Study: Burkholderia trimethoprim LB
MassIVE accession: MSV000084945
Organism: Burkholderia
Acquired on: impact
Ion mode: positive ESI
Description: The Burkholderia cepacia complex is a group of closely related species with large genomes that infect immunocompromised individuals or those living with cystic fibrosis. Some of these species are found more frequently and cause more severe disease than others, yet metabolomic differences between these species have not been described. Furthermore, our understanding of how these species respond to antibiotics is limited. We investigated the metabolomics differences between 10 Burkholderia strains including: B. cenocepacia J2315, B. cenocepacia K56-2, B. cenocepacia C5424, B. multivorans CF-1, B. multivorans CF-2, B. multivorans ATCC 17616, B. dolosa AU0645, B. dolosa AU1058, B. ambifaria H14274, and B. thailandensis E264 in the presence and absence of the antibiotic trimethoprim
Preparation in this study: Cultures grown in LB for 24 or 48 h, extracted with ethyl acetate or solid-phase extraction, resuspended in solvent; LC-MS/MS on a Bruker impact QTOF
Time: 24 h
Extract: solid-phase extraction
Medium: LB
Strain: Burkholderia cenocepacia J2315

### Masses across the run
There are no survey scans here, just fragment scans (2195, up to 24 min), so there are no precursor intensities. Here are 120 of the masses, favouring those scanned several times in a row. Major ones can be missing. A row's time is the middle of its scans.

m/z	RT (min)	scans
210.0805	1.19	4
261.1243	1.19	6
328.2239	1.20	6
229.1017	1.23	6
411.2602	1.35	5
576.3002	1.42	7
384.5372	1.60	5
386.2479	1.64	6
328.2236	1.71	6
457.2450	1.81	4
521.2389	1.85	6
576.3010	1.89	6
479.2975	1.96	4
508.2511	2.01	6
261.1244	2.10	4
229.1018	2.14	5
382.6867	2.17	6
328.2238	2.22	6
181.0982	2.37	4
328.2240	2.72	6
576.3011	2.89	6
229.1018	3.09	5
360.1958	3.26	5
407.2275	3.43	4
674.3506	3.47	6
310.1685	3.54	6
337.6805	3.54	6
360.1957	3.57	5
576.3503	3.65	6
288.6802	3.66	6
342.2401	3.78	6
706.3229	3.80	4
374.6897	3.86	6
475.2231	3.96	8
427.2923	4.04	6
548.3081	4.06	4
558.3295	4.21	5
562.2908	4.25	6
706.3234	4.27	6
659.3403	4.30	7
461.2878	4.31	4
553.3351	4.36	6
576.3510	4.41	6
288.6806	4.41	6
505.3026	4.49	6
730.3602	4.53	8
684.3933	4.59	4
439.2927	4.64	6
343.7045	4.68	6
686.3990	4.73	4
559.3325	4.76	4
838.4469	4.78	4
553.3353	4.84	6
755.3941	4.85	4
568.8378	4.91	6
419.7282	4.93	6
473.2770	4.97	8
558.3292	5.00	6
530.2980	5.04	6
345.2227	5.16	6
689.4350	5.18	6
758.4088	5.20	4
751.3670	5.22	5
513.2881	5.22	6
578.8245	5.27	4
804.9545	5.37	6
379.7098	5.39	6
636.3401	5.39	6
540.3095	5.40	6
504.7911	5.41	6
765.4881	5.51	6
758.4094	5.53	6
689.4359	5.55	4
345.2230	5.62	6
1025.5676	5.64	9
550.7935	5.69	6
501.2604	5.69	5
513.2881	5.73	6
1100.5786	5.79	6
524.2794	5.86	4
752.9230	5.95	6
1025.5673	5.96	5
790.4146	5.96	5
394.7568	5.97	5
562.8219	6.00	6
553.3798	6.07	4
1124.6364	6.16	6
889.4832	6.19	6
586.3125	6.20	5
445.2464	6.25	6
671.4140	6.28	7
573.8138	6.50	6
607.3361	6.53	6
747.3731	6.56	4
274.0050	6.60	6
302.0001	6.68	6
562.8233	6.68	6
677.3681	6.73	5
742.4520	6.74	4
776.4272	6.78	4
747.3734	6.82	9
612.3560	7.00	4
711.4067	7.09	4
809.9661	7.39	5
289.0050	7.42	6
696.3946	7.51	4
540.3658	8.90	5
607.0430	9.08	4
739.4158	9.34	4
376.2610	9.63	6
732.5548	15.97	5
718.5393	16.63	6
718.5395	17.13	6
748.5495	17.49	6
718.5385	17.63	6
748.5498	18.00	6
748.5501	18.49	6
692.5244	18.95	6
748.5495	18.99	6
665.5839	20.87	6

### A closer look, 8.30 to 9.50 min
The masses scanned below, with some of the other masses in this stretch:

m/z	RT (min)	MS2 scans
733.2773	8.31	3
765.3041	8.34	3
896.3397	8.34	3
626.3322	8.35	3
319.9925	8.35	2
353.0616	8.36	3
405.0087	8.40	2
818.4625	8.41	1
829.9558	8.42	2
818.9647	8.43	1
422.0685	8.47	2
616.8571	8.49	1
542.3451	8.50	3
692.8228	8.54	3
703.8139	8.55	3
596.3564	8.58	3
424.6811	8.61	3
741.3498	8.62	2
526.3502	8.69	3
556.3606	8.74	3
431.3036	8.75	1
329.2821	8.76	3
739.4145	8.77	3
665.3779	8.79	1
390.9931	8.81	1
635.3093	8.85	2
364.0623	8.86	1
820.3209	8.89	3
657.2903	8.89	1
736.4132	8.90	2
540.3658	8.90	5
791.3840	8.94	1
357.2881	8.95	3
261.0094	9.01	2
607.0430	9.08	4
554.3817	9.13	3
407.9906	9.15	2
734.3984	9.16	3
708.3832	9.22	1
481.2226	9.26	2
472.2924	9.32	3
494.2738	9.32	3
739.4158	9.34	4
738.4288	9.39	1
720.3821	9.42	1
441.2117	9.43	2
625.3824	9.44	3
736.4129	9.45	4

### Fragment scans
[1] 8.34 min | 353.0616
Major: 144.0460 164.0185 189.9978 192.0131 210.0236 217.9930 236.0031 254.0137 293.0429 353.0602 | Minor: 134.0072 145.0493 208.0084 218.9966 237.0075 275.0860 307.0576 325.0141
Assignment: C18H13N2O4S+; most likely C18H12N2O4S as [M+H]+. No structure assigned.
Assigned peaks:
134.0072: C7H4NS+
144.0460: C9H6NO+
164.0185: C8H6NOS+ (loss of C10H7NO3)
192.0131: C9H6NO2S+ (loss of C9H7NO2)
208.0084: C9H6NO3S+ (loss of C9H7NO)
210.0236: C9H8NO3S+ (loss of C9H5NO)
236.0031: C10H6NO4S+ (loss of C8H7N)
353.0602: C18H13N2O4S+ (precursor)

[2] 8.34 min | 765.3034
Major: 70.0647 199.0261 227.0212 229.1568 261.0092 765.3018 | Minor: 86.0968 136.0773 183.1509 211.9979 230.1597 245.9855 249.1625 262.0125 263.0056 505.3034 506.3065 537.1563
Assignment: Fragments with one fitting formula: 136.0773 C8H10NO+, 70.0647 C4H8N+.

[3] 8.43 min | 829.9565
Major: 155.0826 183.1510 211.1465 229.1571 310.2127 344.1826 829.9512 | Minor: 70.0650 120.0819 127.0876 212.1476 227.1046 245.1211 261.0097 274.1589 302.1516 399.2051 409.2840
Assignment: Fragments with one fitting formula: 120.0819 C8H10N+, 70.0650 C4H8N+.

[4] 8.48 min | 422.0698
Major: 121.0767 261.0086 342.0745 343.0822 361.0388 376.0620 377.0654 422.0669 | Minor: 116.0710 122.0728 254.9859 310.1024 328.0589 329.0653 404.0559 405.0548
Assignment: Formula C15H9F2N7O6 ([M+H]+), rings plus double bonds: 14. No structure assigned.
Assigned peaks:
328.0589: C13H7FN7O3+ (loss of C2H3FO3)
342.0745: C14H9FN7O3+ (loss of CHFO3)
343.0822: C14H10FN7O3+•
376.0620: C14H8F2N7O4+ (loss of CH2O2)
404.0559: C15H8F2N7O5+ (loss of H2O)
422.0669: C15H10F2N7O6+ (precursor)

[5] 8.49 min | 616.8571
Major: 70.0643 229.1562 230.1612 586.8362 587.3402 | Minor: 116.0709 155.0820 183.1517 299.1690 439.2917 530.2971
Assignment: Fragments with one fitting formula: 116.0709 C5H10NO2+, 70.0643 C4H8N+.

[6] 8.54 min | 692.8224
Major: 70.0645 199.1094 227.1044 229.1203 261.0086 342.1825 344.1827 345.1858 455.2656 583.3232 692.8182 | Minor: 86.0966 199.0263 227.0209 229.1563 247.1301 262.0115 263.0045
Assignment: Fragments with one fitting formula: 86.0966 C5H12N+, 70.0645 C4H8N+.

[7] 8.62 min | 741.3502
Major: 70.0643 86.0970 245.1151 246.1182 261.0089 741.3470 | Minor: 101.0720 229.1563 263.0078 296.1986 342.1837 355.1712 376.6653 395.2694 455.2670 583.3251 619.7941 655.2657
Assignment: Fragments with one fitting formula: 101.0720 C4H9N2O+, 86.0970 C5H12N+, 70.0643 C4H8N+.

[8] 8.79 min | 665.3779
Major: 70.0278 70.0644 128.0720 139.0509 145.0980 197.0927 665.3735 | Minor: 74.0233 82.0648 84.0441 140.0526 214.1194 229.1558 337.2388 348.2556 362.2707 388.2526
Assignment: Fragments with one fitting formula: 128.0720 C6H10NO2+, 74.0233 C2H4NO2+, 70.0644 C4H8N+.

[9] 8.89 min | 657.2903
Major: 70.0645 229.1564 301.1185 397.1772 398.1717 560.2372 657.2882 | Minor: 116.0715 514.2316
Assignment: Tentative composition C34H42N4NaO8+. This ion alone may not settle the call.
Assigned peaks:
70.0645: C4H8N+
116.0715: C5H10NO2+
514.2316: C28H33N3NaO5+ (loss of C6H9NO3)
560.2372: C29H35N3NaO7+ (loss of C5H7NO)
657.2882: C34H42N4NaO8+ (precursor)

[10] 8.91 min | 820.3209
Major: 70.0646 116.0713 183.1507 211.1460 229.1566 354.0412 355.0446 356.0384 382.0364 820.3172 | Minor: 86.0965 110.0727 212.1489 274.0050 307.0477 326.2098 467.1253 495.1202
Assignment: Fragments with one fitting formula: 116.0713 C5H10NO2+, 70.0646 C4H8N+.

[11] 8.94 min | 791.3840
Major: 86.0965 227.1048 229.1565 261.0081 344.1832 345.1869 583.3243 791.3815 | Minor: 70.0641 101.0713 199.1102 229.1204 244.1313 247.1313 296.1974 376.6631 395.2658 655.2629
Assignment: Fragments with one fitting formula: 101.0713 C4H9N2O+, 86.0965 C5H12N+.

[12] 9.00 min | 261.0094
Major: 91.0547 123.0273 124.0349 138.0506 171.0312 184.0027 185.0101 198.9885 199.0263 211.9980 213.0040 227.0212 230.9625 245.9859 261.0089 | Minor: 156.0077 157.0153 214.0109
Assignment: Composition C10H13O2S3+; not identified further. Likely class: Organooxygen compounds.
Assigned peaks:
91.0547: C7H7+ (loss of C3H6O2S3)
123.0273: C7H7S+ (loss of C3H6O2S2)
124.0349: C7H8S+•
138.0506: C8H10S+•
156.0077: C7H8S2+•
157.0153: C7H9S2+ (loss of C3H4O2S)
171.0312: C8H11S2+ (loss of C2H2O2S)
184.0027: C8H8OS2+•
185.0101: C8H9OS2+ (loss of C2H4OS)
198.9885: C8H7O2S2+ (loss of C2H6S)
199.0263: C9H11OS2+ (loss of CH2OS)
211.9980: C9H8O2S2+•
227.0212: C10H11O2S2+ (loss of H2S)
230.9625: C8H7O2S3+ (loss of C2H6)
245.9859: C9H10O2S3+•
261.0089: C10H13O2S3+ (precursor)

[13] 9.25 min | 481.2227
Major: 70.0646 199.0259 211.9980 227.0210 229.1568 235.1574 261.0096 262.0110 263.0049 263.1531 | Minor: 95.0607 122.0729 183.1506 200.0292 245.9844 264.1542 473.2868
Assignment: Fragments with one fitting formula: 95.0607 C5H7N2+, 70.0646 C4H8N+.

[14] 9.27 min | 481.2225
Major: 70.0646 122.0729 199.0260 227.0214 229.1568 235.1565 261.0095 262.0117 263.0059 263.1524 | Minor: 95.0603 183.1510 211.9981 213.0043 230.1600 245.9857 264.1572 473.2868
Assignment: Fragments with one fitting formula: 95.0603 C5H7N2+, 70.0646 C4H8N+.

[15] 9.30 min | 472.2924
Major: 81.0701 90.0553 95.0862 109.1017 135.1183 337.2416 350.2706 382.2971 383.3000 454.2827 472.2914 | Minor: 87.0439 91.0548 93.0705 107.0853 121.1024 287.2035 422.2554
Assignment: C24H42NO8+; most likely C24H41NO8 as [M+H]+. No structure assigned. Likely class: Carboxylic acids and derivatives.
Assigned peaks:
81.0701: C6H9+
87.0439: C4H7O2+
90.0553: C3H8NO2+
91.0548: C7H7+
93.0705: C7H9+
95.0862: C7H11+
107.0853: C8H11+
109.1017: C8H13+
121.1024: C9H13+
135.1183: C10H15+
350.2706: C21H36NO3+ (loss of C3H6O5)
382.2971: C22H40NO4+ (loss of C2H2O4)
422.2554: C23H36NO6+
454.2827: C24H40NO7+ (loss of H2O)
472.2914: C24H42NO8+ (precursor)

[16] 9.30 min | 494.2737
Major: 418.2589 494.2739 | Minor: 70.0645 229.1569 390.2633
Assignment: Appears at about the same time as scan 15, and together they fit one molecule, C24H41NO8, as [M+H]+ there and [M+Na]+ here. So this ion is probably C24H41NNaO8+.
Assigned peaks:
70.0645: C4H8N+
494.2739: C24H41NNaO8+ (precursor)

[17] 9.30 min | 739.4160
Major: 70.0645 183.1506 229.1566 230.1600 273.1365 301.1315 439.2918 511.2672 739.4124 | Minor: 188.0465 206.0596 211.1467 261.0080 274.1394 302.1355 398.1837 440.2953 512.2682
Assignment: C37H55N8O8+; most likely C37H54N8O8 as [M+H]+. No structure assigned. Likely class: Carboxylic acids and derivatives.
Assigned peaks:
70.0645: C4H8N+
188.0465: C9H6N3O2+
211.1467: C11H19N2O2+
739.4124: C37H55N8O8+ (precursor)

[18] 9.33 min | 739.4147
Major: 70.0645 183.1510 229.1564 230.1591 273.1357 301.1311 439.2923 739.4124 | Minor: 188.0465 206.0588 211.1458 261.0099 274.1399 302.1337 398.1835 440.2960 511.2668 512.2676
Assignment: C37H55N8O8+; most likely C37H54N8O8 as [M+H]+. No structure assigned.
Assigned peaks:
70.0645: C4H8N+
188.0465: C9H6N3O2+
211.1458: C11H19N2O2+
739.4124: C37H55N8O8+ (precursor)

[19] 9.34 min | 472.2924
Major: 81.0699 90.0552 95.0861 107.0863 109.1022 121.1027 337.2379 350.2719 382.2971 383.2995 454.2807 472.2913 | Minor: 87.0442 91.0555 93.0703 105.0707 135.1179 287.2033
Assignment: C24H42NO8+; most likely C24H41NO8 as [M+H]+. No structure assigned. Likely class: Carboxylic acids and derivatives.
Assigned peaks:
81.0699: C6H9+
87.0442: C4H7O2+
90.0552: C3H8NO2+
91.0555: C7H7+
93.0703: C7H9+
95.0861: C7H11+
105.0707: C8H9+
107.0863: C8H11+
109.1022: C8H13+
121.1027: C9H13+
135.1179: C10H15+
337.2379: C20H33O4+ (loss of C4H9NO4)
350.2719: C21H36NO3+ (loss of C3H6O5)
382.2971: C22H40NO4+ (loss of C2H2O4)
454.2807: C24H40NO7+ (loss of H2O)
472.2913: C24H42NO8+ (precursor)

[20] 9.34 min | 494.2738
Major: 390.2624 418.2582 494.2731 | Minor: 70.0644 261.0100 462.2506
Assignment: Elutes with scan 15, and together they fit one molecule, C24H41NO8, as [M+H]+ there and [M+Na]+ here. The ion is then C24H41NNaO8+.
Assigned peaks:
70.0644: C4H8N+
390.2624: C21H37NNaO4+ (loss of C3H4O4)
462.2506: C23H37NNaO7+ (loss of CH4O)
494.2731: C24H41NNaO8+ (precursor)

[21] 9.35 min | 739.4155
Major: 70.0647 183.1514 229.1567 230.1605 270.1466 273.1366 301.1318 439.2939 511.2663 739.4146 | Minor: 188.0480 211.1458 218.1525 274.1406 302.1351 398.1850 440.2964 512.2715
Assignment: C37H55N8O8+; most likely C37H54N8O8 as [M+H]+. No structure assigned. Likely class: Carboxylic acids and derivatives.
Assigned peaks:
70.0647: C4H8N+
211.1458: C11H19N2O2+
739.4146: C37H55N8O8+ (precursor)

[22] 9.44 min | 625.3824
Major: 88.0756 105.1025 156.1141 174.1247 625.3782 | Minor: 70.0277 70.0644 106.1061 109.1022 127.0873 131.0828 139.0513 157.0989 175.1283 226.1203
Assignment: Fragments with one fitting formula: 105.1025 C4H13N2O+, 88.0756 C4H10NO+, 70.0644 C4H8N+.

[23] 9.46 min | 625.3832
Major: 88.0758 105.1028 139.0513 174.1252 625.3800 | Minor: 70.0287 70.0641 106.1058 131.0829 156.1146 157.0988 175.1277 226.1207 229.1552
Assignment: Fragments with one fitting formula: 105.1028 C4H13N2O+, 88.0758 C4H10NO+, 70.0287 C3H4NO+.

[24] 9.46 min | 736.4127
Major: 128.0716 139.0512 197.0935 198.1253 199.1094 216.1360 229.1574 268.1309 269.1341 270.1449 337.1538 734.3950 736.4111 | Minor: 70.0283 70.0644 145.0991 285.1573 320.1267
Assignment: Fragments with one fitting formula: 70.0644 C4H8N+, 70.0283 C3H4NO+.

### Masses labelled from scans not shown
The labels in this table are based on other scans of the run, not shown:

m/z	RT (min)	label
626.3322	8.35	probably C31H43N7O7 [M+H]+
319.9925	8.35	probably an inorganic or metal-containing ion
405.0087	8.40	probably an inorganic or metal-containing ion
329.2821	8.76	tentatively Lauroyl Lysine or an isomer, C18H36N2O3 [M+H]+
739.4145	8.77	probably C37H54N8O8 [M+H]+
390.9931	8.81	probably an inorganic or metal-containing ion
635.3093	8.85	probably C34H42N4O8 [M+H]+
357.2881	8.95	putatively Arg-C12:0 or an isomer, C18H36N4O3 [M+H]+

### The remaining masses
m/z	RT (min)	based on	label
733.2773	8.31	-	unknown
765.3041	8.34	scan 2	unknown
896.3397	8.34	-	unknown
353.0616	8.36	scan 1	probably C18H12N2O4S [M+H]+
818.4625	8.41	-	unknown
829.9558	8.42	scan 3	unknown
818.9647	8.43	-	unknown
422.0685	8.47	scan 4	probably C15H9F2N7O6 [M+H]+
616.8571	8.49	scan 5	unknown
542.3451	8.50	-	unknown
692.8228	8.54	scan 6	unknown
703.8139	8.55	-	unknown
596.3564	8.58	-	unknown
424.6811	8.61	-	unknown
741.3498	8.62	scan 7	unknown
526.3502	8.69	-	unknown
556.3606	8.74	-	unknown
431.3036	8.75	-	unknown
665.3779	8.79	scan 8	unknown
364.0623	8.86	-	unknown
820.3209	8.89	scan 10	unknown
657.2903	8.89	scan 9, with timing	probably [M+Na]+ of the molecule that gives 635.3093 (C34H42N4O8)
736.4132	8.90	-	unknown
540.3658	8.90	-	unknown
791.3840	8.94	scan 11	unknown
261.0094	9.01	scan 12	C10H13O2S3+
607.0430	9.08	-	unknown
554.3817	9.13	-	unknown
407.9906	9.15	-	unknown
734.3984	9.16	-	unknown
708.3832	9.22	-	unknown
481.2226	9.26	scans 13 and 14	unknown
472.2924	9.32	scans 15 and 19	probably C24H41NO8 [M+H]+
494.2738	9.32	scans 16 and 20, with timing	probably [M+Na]+ of the molecule that gives 472.2924 (C24H41NO8)
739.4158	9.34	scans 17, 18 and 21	probably C37H54N8O8 [M+H]+
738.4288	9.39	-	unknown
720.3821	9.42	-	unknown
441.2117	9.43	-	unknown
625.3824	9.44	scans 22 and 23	unknown
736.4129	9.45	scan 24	unknown

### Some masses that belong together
- At 8.85 min, 2 masses probably come from one molecule, C34H42N4O8: 635.3093 [M+H]+ and 657.2903 [M+Na]+.
- At 9.32 min, 2 masses probably come from one molecule, C24H41NO8: 472.2924 [M+H]+ and 494.2738 [M+Na]+.